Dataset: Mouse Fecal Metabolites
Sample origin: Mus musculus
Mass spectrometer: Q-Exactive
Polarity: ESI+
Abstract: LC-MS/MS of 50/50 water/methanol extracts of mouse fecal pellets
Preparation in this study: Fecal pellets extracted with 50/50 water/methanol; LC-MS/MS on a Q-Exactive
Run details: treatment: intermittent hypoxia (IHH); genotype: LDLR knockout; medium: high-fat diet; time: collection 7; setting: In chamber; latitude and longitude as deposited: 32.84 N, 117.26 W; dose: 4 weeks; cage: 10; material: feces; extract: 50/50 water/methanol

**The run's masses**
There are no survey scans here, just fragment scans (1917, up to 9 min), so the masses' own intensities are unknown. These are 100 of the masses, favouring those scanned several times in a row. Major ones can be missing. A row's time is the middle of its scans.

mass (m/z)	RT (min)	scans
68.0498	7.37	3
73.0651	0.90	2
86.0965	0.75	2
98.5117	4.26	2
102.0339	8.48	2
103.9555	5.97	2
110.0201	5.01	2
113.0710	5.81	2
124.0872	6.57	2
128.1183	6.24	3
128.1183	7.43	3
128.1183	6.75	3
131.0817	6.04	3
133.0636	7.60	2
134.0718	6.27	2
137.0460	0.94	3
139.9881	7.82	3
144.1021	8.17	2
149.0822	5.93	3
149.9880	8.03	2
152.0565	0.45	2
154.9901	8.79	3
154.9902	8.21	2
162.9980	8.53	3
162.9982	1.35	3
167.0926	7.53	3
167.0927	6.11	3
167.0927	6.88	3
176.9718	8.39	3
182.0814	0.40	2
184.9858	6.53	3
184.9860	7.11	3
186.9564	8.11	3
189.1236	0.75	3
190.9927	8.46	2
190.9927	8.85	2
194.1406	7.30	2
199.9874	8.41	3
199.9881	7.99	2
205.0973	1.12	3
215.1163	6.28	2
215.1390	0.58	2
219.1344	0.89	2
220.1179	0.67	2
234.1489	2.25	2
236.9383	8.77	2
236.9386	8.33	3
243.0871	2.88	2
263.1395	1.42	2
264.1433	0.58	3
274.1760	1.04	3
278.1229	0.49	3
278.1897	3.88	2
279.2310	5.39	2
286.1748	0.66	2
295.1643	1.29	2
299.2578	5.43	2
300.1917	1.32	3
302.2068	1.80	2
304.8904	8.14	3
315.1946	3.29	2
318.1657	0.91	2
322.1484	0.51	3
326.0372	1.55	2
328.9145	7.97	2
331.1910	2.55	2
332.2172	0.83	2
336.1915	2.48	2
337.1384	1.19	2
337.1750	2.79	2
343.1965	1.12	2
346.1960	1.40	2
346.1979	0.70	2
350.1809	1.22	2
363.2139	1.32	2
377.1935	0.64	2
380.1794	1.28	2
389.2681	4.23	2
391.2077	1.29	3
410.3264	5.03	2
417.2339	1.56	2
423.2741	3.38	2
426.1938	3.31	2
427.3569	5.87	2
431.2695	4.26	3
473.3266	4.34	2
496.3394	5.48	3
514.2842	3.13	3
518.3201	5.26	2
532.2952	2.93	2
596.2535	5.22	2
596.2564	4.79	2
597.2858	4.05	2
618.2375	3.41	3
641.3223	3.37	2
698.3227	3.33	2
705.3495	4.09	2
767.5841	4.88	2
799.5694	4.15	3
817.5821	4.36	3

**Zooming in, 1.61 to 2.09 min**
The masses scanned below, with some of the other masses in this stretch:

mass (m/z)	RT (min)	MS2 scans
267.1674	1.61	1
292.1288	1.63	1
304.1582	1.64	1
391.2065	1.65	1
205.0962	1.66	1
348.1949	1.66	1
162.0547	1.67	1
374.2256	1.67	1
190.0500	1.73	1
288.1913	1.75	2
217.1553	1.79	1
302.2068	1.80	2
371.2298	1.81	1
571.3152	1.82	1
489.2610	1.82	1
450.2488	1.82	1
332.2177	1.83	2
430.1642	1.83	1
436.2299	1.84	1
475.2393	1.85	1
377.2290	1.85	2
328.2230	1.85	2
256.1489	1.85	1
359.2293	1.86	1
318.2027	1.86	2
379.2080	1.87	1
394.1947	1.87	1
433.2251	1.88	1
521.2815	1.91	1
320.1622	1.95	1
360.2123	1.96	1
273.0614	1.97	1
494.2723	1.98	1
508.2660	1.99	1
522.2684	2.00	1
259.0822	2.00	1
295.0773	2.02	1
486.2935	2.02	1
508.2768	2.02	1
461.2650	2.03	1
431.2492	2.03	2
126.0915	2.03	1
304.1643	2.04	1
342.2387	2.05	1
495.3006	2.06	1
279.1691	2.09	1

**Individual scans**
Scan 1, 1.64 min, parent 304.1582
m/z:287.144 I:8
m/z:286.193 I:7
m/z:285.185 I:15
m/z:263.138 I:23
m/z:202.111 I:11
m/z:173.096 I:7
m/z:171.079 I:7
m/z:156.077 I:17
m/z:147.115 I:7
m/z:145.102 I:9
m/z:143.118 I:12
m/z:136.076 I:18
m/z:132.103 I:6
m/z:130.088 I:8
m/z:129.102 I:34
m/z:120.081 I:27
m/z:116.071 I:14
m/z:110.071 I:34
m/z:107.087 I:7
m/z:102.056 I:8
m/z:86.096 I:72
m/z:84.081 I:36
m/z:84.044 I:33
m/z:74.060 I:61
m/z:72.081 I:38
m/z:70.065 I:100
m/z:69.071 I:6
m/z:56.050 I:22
Low-mass fragments fit 145.102 C11H13+, 132.103 C6H14NO2+, 130.088 C6H12NO2+, 120.081 C8H10N+, 116.071 C5H10NO2+, 107.087 C8H11+, 102.056 C4H8NO2+, 86.096 C5H12N+, 84.081 C5H10N+, 84.044 C4H6NO+, 74.060 C3H8NO+, 72.081 C4H10N+, 70.065 C4H8N+, 69.071 C5H9+, 56.050 C3H6N+. No formula scored well. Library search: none.

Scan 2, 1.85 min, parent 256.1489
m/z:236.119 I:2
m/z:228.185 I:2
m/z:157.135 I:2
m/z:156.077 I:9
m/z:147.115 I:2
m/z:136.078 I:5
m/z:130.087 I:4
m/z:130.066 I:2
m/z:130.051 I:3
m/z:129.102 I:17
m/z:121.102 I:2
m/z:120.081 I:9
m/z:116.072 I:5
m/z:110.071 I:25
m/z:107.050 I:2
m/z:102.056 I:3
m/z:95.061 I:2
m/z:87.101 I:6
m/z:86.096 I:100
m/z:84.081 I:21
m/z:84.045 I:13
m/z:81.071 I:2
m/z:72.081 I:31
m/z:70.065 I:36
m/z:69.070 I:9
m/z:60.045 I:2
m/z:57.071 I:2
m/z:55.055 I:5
Low-mass fragments fit 120.081 C8H10N+, 86.096 C5H12N+, 84.081 C5H10N+, 84.045 C4H6NO+, 72.081 C4H10N+, 70.065 C4H8N+, 69.070 C5H9+. No formula scored well. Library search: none.

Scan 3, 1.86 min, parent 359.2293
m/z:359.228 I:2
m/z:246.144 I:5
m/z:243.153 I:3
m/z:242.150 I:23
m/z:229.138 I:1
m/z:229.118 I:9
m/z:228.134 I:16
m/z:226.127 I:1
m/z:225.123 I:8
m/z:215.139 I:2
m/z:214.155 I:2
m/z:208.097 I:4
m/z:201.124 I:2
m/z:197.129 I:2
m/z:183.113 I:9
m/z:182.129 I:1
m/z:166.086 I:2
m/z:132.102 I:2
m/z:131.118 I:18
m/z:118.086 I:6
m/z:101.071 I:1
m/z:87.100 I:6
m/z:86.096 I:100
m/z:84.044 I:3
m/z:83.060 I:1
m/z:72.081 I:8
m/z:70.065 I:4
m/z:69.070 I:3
[M+H]+ of C16H30N4O5; a weak lead is Ile-Gln-Val, CCC(C)C(N)C(=O)NC(CCC(N)=O)C(=O)NC(C(=O)O)C(C)C or something close to it. Likely class: Carboxylic acids and derivatives.
Annotated peaks: 359.228 = C16H31N4O5+ precursor | 246.144 = C10H20N3O4+ | 242.150 = C11H20N3O3+ | 229.118 = C10H17N2O4+ | 228.134 = C10H18N3O3+ | 225.123 = C11H17N2O3+ | 183.113 = C9H15N2O2+ | 131.118 = C6H15N2O+ | 118.086 = C5H12NO2+ | 86.096 = C5H12N+ | 72.081 = C4H10N+
Possible structures for C16H30N4O5 [M+H]+ (probability): Ile-Gln-Val, CCC(C)C(N)C(=O)NC(CCC(N)=O)C(=O)NC(C(=O)O)C(C)C, p=38% | Leu-Gln-Val, CC(C)CC(N)C(=O)NC(CCC(N)=O)C(=O)NC(C(=O)O)C(C)C, p=11% | not listed, p=51%

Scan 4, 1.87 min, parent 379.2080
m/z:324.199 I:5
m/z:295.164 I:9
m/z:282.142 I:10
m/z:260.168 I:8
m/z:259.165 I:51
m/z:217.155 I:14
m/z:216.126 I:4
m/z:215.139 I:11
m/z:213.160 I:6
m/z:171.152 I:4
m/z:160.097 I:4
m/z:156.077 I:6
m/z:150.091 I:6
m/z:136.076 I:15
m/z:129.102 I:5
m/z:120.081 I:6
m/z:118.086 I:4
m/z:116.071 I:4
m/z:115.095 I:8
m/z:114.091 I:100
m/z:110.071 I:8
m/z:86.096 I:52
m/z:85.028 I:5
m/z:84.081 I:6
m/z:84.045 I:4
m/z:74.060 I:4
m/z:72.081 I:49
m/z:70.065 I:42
Likely formula C16H30N2O8 ([M+H]+, ion C16H31N2O8+). Likely class: Carboxylic acids and derivatives. A better scan would help confirm this.
Annotated peaks: 324.199 = C14H30NO7+ (C2HNO lost) | 295.164 = C15H23N2O4+ | 259.165 = C12H23N2O4+ | 217.155 = C10H21N2O3+ | 215.139 = C10H19N2O3+ | 213.160 = C11H21N2O2+ | 160.097 = C7H14NO3+ | 150.091 = C9H12NO+ | 136.076 = C8H10NO+ | 129.102 = C6H13N2O+ | 120.081 = C8H10N+ | 116.071 = C5H10NO2+ | 114.091 = C6H12NO+ | 86.096 = C5H12N+ | 85.028 = C4H5O2+ | 84.081 = C5H10N+ | 84.045 = C4H6NO+ | 74.060 = C3H8NO+ | 72.081 = C4H10N+ | 70.065 = C4H8N+

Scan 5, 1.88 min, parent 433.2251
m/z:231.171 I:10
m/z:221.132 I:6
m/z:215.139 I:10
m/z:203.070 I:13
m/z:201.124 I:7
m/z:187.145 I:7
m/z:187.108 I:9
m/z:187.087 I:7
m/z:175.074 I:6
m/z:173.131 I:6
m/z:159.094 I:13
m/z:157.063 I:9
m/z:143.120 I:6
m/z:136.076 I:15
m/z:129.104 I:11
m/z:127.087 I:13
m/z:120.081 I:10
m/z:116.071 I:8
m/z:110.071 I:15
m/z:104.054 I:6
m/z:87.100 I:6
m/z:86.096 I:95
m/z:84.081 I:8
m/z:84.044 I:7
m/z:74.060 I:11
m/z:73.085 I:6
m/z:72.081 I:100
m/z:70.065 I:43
Low-mass fragments fit 120.081 C8H10N+, 116.071 C5H10NO2+, 86.096 C5H12N+, 84.081 C5H10N+, 84.044 C4H6NO+, 74.060 C3H8NO+, 72.081 C4H10N+, 70.065 C4H8N+. No formula scored well. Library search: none.

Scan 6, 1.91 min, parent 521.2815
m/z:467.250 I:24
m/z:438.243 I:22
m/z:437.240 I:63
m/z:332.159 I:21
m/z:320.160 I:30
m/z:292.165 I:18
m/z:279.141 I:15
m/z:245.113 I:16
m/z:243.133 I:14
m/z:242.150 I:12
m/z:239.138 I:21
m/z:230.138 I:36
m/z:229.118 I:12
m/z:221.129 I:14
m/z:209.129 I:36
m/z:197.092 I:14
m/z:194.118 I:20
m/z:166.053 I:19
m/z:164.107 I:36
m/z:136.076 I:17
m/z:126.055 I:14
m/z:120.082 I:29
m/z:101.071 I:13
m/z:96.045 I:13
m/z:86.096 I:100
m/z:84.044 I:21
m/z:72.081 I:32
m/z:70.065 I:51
Ion formula probably C22H41N4O10+. Another ion of the same compound would help confirm this.
Annotated peaks: 467.250 = C22H35N4O7+ (3 H2O lost) | 245.113 = C10H17N2O5+ | 243.133 = C11H19N2O4+ | 242.150 = C11H20N3O3+ | 239.138 = C12H19N2O3+ | 230.138 = C11H20NO4+ | 229.118 = C10H17N2O4+ | 221.129 = C12H17N2O2+ | 209.129 = C11H17N2O2+ | 197.092 = C9H13N2O3+ | 194.118 = C11H16NO2+ | 164.107 = C10H14NO+ | 136.076 = C8H10NO+ | 126.055 = C6H8NO2+ | 120.082 = C8H10N+ | 101.071 = C4H9N2O+ | 96.045 = C5H6NO+ | 86.096 = C5H12N+ | 84.044 = C4H6NO+ | 72.081 = C4H10N+ | 70.065 = C4H8N+

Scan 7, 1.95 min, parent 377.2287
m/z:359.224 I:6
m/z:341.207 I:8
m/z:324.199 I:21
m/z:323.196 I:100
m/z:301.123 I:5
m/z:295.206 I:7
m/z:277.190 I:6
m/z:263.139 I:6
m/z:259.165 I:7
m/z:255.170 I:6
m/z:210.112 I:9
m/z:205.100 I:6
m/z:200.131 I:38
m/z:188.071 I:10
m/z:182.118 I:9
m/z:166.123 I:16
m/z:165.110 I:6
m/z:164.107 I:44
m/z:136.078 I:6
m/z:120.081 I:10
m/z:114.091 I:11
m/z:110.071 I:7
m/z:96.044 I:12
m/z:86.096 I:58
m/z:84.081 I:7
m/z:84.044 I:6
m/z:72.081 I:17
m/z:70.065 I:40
Likely formula C17H32N2O7 ([M+H]+, ion C17H33N2O7+).
Annotated peaks: 341.207 = C17H29N2O5+ (2 H2O lost) | 323.196 = C17H27N2O4+ (3 H2O lost) | 277.190 = C16H25N2O2+ | 263.139 = C14H19N2O3+ | 259.165 = C12H23N2O4+ | 255.170 = C13H23N2O3+ | 205.100 = C16H13+ | 188.071 = C11H10NO2+ | 182.118 = C10H16NO2+ | 166.123 = C10H16NO+ | 164.107 = C10H14NO+ | 120.081 = C8H10N+ | 114.091 = C6H12NO+ | 96.044 = C5H6NO+ | 86.096 = C5H12N+ | 84.081 = C5H10N+ | 84.044 = C4H6NO+ | 72.081 = C4H10N+ | 70.065 = C4H8N+

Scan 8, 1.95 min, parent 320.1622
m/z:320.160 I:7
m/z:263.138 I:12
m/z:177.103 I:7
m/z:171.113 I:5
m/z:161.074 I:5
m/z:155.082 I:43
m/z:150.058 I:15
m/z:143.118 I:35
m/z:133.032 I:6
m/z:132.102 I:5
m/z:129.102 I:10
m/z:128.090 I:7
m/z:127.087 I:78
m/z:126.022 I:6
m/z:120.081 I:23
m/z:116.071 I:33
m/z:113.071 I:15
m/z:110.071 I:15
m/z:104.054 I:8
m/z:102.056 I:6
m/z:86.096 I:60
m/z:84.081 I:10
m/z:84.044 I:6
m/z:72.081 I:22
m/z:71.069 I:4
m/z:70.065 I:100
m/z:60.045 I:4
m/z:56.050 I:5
Ion formula probably C16H22N3O4+.
Annotated peaks: 320.160 = C16H22N3O4+ precursor | 263.138 = C14H19N2O3+ (C2H3NO lost) | 177.103 = C10H13N2O+ | 171.113 = C8H15N2O2+ | 155.082 = C7H11N2O2+ | 143.118 = C7H15N2O+ | 132.102 = C6H14NO2+ | 129.102 = C6H13N2O+ | 127.087 = C6H11N2O+ | 120.081 = C8H10N+ | 116.071 = C5H10NO2+ | 113.071 = C5H9N2O+ | 110.071 = C5H8N3+ | 102.056 = C4H8NO2+ | 86.096 = C5H12N+ | 84.081 = C5H10N+ | 84.044 = C4H6NO+ | 72.081 = C4H10N+ | 70.065 = C4H8N+ | 60.045 = C2H6NO+ | 56.050 = C3H6N+
Possible structures for C16H21N3O4 [M+H]+ (probability): Pro-Gly-Phe, O=C(CNC(=O)C1CCCN1)NC(Cc1ccccc1)C(=O)O, p=13% | Phe-Pro-Gly, NC(Cc1ccccc1)C(=O)N1CCCC1C(=O)NCC(=O)O, p=8% | Gly-Pro-Phe, NCC(=O)N1CCCC1C(=O)NC(Cc1ccccc1)C(=O)O, p=6% | not listed, p=73%

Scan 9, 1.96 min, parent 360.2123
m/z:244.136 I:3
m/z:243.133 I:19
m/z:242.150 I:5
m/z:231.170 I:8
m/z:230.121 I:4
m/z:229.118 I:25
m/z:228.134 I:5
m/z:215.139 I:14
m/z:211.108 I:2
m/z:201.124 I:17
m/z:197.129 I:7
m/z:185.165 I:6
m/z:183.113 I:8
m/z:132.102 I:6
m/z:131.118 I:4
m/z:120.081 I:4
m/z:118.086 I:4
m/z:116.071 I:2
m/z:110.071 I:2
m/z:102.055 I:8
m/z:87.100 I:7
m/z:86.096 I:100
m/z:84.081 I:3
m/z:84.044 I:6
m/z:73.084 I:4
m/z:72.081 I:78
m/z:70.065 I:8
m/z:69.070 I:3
Likely formula C16H29N3O6 ([M+H]+, ion C16H30N3O6+).
Annotated peaks: 243.133 = C11H19N2O4+ | 242.150 = C11H20N3O3+ | 231.170 = C11H23N2O3+ | 229.118 = C10H17N2O4+ | 228.134 = C10H18N3O3+ | 215.139 = C10H19N2O3+ | 201.124 = C9H17N2O3+ | 197.129 = C10H17N2O2+ | 185.165 = C10H21N2O+ | 183.113 = C9H15N2O2+ | 132.102 = C6H14NO2+ | 118.086 = C5H12NO2+ | 102.055 = C4H8NO2+ | 86.096 = C5H12N+ | 84.044 = C4H6NO+ | 72.081 = C4H10N+ | 70.065 = C4H8N+
Possible structures for C16H29N3O6 [M+H]+ (probability): Val-Glu-Ile, CCC(C)C(NC(=O)C(CCC(=O)O)NC(=O)C(N)C(C)C)C(=O)O, p=7% | Glu-Val-Ile, CCC(C)C(NC(=O)C(NC(=O)C(N)CCC(=O)O)C(C)C)C(=O)O, p=3% | not listed, p=90%

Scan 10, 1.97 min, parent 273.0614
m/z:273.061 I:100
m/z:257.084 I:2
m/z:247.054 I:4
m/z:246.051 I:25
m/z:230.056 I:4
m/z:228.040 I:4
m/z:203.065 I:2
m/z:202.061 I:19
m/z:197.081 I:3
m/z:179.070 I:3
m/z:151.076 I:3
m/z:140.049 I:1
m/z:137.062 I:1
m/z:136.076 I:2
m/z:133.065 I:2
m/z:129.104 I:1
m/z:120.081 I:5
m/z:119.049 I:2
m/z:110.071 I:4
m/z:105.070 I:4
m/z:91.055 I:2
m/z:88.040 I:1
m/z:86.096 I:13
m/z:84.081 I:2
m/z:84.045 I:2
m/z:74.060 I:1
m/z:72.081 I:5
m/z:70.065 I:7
Likely formula C12H8N4O4 ([M+H]+, ion C12H9N4O4+). Likely class: Pteridines and derivatives.
Annotated peaks: 273.061 = C12H9N4O4+ precursor | 246.051 = C11H8N3O4+ (HCN lost) | 230.056 = C11H8N3O3+ (HNCO lost) | 228.040 = C11H6N3O3+ (CH3NO lost) | 202.061 = C10H8N3O2+ (C2HNO2 lost) | 140.049 = C10H6N+ | 133.065 = C9H9O+ | 119.049 = C8H7O+
Possible structures for C12H8N4O4 [M+H]+ (probability): 5-methyl-[1,3]benzodioxolo[5,6-g]pteridine-7,9-dione, Cn1c2nc(=O)[nH]c(=O)c-2nc2cc3c(cc21)OCO3, p=10% | 7-methyl-2,4-dioxo-1H-benzo[g]pteridine-8-carboxylic acid, Cc1cc2nc3c(=O)[nH]c(=O)[nH]c3nc2cc1C(=O)O, p=8% | 8-methyl-2,4-dioxo-1H-benzo[g]pteridine-7-carboxylic acid, Cc1cc2nc3[nH]c(=O)[nH]c(=O)c3nc2cc1C(=O)O, p=7% | not listed, p=75%

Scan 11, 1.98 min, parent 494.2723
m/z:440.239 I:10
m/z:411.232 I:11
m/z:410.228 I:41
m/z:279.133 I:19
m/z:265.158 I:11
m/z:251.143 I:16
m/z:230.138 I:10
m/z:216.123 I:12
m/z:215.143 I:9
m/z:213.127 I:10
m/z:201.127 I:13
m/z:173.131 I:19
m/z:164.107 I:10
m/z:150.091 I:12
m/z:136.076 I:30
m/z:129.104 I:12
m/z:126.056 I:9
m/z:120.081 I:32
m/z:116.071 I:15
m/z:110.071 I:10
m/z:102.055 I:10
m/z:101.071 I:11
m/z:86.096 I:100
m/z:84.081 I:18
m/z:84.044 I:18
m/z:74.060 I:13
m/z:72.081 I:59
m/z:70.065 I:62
Mass differences fit 3 H2O to 440.239. Low-mass fragments fit 126.056 C6H8NO2+, 120.081 C8H10N+, 116.071 C5H10NO2+, 102.055 C4H8NO2+, 101.071 C4H9N2O+, 86.096 C5H12N+, 84.081 C5H10N+, 84.044 C4H6NO+, 74.060 C3H8NO+, 72.081 C4H10N+, 70.065 C4H8N+. Tentative formulas, best first: C26H40NO8+ 0.14. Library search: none.

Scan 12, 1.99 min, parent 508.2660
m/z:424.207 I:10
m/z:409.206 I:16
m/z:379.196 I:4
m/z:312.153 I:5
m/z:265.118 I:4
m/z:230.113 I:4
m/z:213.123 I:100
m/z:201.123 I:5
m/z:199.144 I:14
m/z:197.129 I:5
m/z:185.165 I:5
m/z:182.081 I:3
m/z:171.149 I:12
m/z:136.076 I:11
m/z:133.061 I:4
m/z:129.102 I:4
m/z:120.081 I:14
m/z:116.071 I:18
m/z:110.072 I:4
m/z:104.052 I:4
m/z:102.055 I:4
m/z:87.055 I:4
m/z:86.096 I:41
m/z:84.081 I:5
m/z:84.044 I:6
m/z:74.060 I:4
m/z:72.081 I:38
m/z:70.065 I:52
Low-mass fragments fit 120.081 C8H10N+, 116.071 C5H10NO2+, 86.096 C5H12N+, 84.081 C5H10N+, 84.044 C4H6NO+, 72.081 C4H10N+, 70.065 C4H8N+. No formula scored well. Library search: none.

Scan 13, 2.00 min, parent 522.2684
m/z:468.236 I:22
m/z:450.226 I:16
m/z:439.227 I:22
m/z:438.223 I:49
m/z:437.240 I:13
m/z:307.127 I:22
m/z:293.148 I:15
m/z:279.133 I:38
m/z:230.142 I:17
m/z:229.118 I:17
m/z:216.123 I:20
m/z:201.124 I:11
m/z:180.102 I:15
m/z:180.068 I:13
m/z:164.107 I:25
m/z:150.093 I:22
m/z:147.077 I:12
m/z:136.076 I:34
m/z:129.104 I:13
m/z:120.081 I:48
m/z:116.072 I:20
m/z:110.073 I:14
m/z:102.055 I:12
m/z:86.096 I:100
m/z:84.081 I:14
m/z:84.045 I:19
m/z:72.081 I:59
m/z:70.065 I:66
Ion formula probably C27H40NO9+. The call may need more than this one scan.
Annotated peaks: 468.236 = C27H34NO6+ (3 H2O lost) | 450.226 = C27H32NO5+ | 216.123 = C10H18NO4+ | 180.102 = C10H14NO2+ | 164.107 = C10H14NO+

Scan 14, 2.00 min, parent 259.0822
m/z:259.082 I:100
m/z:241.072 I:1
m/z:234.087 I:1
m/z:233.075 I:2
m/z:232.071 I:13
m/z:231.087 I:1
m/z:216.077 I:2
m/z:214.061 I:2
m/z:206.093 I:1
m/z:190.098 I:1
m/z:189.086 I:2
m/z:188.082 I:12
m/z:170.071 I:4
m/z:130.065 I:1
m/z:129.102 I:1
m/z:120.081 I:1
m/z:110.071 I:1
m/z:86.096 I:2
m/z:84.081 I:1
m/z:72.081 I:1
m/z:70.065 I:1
Likely formula C12H10N4O3 ([M+H]+, ion C12H11N4O3+). Likely class: Pteridines and derivatives.
Annotated peaks: 259.082 = C12H11N4O3+ precursor | 241.072 = C12H9N4O2+ (H2O lost) | 232.071 = C11H10N3O3+ (HCN lost) | 231.087 = C11H11N4O2+ (CO lost) | 216.077 = C11H10N3O2+ (HNCO lost) | 214.061 = C11H8N3O2+ (CH3NO lost) | 188.082 = C10H10N3O+ (C2HNO2 lost) | 170.071 = C10H8N3+ (C2H3NO3 lost) | 130.065 = C9H8N+
Possible structures for C12H10N4O3 [M+H]+ (probability): 11-hydroxylumichrome, Cc1cc2nc3[nH]c(=O)[nH]c(=O)c3nc2cc1CO, p=17% | 8-methoxy-7-methyl-1H-benzo[g]pteridine-2,4-dione, COc1cc2nc3[nH]c(=O)[nH]c(=O)c3nc2cc1C, p=4% | 8-(hydroxymethyl)-7-methyl-1H-benzo[g]pteridine-2,4-dione, Cc1cc2nc3c(=O)[nH]c(=O)nc-3[nH]c2cc1CO (in silico), p=3% | not listed, p=76%

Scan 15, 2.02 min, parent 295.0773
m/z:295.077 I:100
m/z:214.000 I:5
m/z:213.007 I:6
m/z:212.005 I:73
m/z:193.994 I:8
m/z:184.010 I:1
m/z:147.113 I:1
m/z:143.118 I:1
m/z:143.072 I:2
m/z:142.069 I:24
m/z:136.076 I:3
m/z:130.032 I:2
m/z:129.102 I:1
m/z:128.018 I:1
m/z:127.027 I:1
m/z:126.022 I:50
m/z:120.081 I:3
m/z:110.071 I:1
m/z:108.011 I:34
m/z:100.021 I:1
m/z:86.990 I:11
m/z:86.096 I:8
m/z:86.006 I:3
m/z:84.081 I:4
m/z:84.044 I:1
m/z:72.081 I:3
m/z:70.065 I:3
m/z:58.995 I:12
Likely formula C10H18N2O4S2 ([M+H]+, ion C10H19N2O4S2+). Likely class: Carboxylic acids and derivatives.
Annotated peaks: 295.077 = C10H19N2O4S2+ precursor | 214.000 = C8H8NO2S2+ | 212.005 = C5H10NO4S2+ (C5H9N lost) | 193.994 = C5H8NO3S2+ | 142.069 = C7H12NS+ | 136.076 = C8H10NO+ | 126.022 = C2H8NO3S+ | 120.081 = C8H10N+ | 108.011 = C2H6NO2S+ | 86.990 = C3H3OS+ | 86.096 = C5H12N+ | 84.081 = C5H10N+ | 72.081 = C4H10N+ | 70.065 = C4H8N+ | 58.995 = C2H3S+
Possible structures for C10H18N2O4S2 [M+H]+ (probability): CCC(C)C1=NC(C(=O)NCCS(=O)(=O)O)CS1, p=48% | not listed, p=52%

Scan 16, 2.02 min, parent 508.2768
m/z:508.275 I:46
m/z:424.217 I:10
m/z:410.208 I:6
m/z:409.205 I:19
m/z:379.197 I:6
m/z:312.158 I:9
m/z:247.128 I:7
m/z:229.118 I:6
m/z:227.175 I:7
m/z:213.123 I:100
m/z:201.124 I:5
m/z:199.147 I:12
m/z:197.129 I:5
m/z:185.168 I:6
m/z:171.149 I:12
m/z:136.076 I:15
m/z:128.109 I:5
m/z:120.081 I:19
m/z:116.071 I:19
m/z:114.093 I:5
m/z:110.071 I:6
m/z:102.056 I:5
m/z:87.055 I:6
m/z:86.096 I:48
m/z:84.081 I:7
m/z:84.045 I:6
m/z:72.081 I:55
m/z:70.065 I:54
Low-mass fragments fit 120.081 C8H10N+, 116.071 C5H10NO2+, 102.056 C4H8NO2+, 87.055 C3H7N2O+, 86.096 C5H12N+, 84.081 C5H10N+, 84.045 C4H6NO+, 72.081 C4H10N+, 70.065 C4H8N+. No formula scored well. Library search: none.

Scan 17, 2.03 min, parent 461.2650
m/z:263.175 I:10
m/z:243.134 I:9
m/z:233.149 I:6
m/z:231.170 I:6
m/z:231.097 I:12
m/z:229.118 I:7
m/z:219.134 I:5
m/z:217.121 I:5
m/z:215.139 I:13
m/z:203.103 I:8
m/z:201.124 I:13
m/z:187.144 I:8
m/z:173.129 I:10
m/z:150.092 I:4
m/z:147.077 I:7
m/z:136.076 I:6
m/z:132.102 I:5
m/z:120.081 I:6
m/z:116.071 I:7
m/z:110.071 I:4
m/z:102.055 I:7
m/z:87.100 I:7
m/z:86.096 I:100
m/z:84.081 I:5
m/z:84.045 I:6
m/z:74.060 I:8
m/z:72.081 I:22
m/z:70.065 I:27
Likely formula C20H36N4O8 ([M+H]+, ion C20H37N4O8+). A better scan would help confirm this.
Annotated peaks: 263.175 = C15H23N2O2+ | 243.134 = C11H19N2O4+ | 233.149 = C10H21N2O4+ | 231.170 = C11H23N2O3+ | 231.097 = C9H15N2O5+ | 229.118 = C10H17N2O4+ | 219.134 = C9H19N2O4+ | 215.139 = C10H19N2O3+ | 203.103 = C8H15N2O4+ | 201.124 = C9H17N2O3+ | 187.144 = C9H19N2O2+ | 173.129 = C8H17N2O2+ | 150.092 = C9H12NO+ | 147.077 = C5H11N2O3+ | 136.076 = C8H10NO+ | 132.102 = C6H14NO2+ | 120.081 = C8H10N+ | 116.071 = C5H10NO2+ | 110.071 = C5H8N3+ | 102.055 = C4H8NO2+ | 86.096 = C5H12N+ | 84.081 = C5H10N+ | 84.045 = C4H6NO+ | 74.060 = C3H8NO+ | 72.081 = C4H10N+ | 70.065 = C4H8N+

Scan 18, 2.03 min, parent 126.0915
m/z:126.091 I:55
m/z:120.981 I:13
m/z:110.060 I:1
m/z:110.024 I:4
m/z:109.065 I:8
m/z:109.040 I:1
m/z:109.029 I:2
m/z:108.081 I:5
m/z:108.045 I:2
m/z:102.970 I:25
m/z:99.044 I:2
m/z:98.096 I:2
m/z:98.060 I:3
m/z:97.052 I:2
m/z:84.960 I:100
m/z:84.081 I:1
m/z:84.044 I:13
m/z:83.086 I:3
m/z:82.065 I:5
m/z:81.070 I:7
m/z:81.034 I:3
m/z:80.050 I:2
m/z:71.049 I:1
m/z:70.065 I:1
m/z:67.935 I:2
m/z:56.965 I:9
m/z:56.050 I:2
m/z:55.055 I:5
The ion is C7H12NO+. Some main peaks are unassigned, so the spectrum may be mixed.

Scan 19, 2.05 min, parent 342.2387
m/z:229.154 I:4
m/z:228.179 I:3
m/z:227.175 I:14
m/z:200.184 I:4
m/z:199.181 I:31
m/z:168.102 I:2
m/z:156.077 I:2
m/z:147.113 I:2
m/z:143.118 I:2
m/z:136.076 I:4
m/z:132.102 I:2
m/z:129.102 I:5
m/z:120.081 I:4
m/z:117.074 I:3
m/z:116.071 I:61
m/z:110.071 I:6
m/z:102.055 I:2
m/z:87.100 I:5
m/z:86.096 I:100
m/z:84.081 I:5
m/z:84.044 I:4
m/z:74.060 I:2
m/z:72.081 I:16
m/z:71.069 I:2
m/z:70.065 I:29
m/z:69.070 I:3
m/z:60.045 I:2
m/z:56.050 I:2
[M+H]+ of C17H31N3O4; a weak lead is Ile-Ile-Pro, CCC(C)C(N)C(=O)NC(C(=O)N1CCCC1C(=O)O)C(C)CC or something close to it. Likely class: Carboxylic acids and derivatives.
Annotated peaks: 227.175 = C12H23N2O2+ | 199.181 = C11H23N2O+ | 129.102 = C6H13N2O+ | 120.081 = C8H10N+ | 116.071 = C5H10NO2+ | 110.071 = C5H8N3+ | 86.096 = C5H12N+ | 84.081 = C5H10N+ | 72.081 = C4H10N+ | 70.065 = C4H8N+
Possible structures for C17H31N3O4 [M+H]+ (probability): Ile-Ile-Pro, CCC(C)C(N)C(=O)NC(C(=O)N1CCCC1C(=O)O)C(C)CC, p=25% | Ile-Leu-Pro, CCC(C)C(N)C(=O)NC(CC(C)C)C(=O)N1CCCC1C(=O)O, p=8% | Leu-Ile-Pro, CCC(C)C(NC(=O)C(N)CC(C)C)C(=O)N1CCCC1C(=O)O, p=5% | Leu-Leu-Pro, CC(C)CC(N)C(=O)NC(CC(C)C)C(=O)N1CCCC1C(=O)O, p=5% | not listed, p=57%

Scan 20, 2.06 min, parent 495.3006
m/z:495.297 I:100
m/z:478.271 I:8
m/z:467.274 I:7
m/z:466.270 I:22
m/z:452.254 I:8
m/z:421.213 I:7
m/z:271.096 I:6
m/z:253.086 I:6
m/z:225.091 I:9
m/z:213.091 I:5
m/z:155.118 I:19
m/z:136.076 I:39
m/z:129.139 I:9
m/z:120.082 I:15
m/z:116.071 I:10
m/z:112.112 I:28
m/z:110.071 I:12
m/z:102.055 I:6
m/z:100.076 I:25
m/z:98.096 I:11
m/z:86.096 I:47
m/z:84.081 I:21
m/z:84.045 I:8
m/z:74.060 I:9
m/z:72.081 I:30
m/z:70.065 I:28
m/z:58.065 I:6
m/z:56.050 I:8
Likely formula C28H38N4O4 ([M+H]+, ion C28H39N4O4+). A better scan would help confirm this.
Annotated peaks: 495.297 = C28H39N4O4+ precursor | 478.271 = C28H36N3O4+ (NH3 lost) | 466.270 = C27H36N3O4+ (CH3N lost) | 452.254 = C26H34N3O4+ (C2H5N lost) | 421.213 = C25H29N2O4+ (C3H10N2 lost) | 253.086 = C16H13O3+ | 225.091 = C15H13O2+ | 213.091 = C14H13O2+ | 155.118 = C8H15N2O+ | 136.076 = C8H10NO+ | 129.139 = C7H17N2+ | 120.082 = C8H10N+ | 116.071 = C5H10NO2+ | 112.112 = C7H14N+ | 110.071 = C5H8N3+ | 102.055 = C4H8NO2+ | 100.076 = C5H10NO+ | 98.096 = C6H12N+ | 86.096 = C5H12N+ | 84.081 = C5H10N+ | 84.045 = C4H6NO+ | 74.060 = C3H8NO+ | 72.081 = C4H10N+ | 70.065 = C4H8N+ | 58.065 = C3H8N+ | 56.050 = C3H6N+
Possible structures for C28H38N4O4 [M+H]+ (probability): O=C1CC2NCCCNCCCCN(CCCN1)C(=O)CCc1ccc(O)c(c1)Oc1ccc2cc1 (in silico), p=10% | O=C1CC(c2ccc(O)cc2)NCCCNCCCCN(C(=O)C=Cc2ccc(O)cc2)CCCN1, p=3% | not listed, p=87%

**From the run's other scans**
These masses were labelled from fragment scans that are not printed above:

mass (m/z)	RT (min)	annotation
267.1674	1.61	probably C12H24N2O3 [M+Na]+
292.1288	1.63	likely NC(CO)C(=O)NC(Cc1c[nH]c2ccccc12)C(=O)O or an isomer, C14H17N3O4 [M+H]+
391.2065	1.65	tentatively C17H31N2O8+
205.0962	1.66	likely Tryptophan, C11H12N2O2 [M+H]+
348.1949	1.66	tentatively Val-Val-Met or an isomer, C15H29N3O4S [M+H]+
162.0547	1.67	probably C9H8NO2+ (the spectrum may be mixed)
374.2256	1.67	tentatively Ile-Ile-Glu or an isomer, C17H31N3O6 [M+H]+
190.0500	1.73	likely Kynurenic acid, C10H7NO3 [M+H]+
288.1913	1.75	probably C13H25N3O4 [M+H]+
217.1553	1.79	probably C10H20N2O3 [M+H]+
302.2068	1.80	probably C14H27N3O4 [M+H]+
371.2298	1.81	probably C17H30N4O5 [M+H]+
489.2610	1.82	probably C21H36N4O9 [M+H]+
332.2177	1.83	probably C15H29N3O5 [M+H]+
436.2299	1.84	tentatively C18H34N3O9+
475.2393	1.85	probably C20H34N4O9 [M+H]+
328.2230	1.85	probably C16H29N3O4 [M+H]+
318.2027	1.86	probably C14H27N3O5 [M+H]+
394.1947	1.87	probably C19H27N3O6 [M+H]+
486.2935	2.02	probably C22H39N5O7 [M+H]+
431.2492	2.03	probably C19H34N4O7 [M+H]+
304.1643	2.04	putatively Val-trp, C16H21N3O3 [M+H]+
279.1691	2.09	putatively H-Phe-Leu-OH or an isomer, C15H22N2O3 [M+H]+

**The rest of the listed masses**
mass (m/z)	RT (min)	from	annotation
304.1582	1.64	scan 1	unlabelled
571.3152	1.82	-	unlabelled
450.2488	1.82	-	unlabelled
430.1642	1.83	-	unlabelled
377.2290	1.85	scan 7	probably C17H32N2O7 [M+H]+
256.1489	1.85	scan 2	unlabelled
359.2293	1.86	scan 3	tentatively Ile-Gln-Val or an isomer, C16H30N4O5 [M+H]+
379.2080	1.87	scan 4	probably C16H30N2O8 [M+H]+
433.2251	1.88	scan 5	unlabelled
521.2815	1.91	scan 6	tentatively C22H41N4O10+
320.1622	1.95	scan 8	tentatively C16H22N3O4+
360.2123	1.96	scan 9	probably C16H29N3O6 [M+H]+
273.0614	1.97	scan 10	probably C12H8N4O4 [M+H]+
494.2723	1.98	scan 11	unlabelled
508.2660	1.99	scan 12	unlabelled
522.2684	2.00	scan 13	tentatively C27H40NO9+
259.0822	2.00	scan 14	probably C12H10N4O3 [M+H]+
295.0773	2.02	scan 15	probably C10H18N2O4S2 [M+H]+
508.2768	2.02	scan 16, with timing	probably [M+Na]+ of the molecule that gives 486.2935 (C22H39N5O7)
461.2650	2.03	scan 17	probably C20H36N4O8 [M+H]+
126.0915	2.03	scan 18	probably C7H12NO+ (the spectrum may be mixed)
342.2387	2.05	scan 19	tentatively Ile-Ile-Pro or an isomer, C17H31N3O4 [M+H]+
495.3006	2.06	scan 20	probably C28H38N4O4 [M+H]+

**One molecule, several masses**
- At 2.02 min, 2 masses probably come from one molecule, C22H39N5O7: 486.2935 [M+H]+ and 508.2768 [M+Na]+.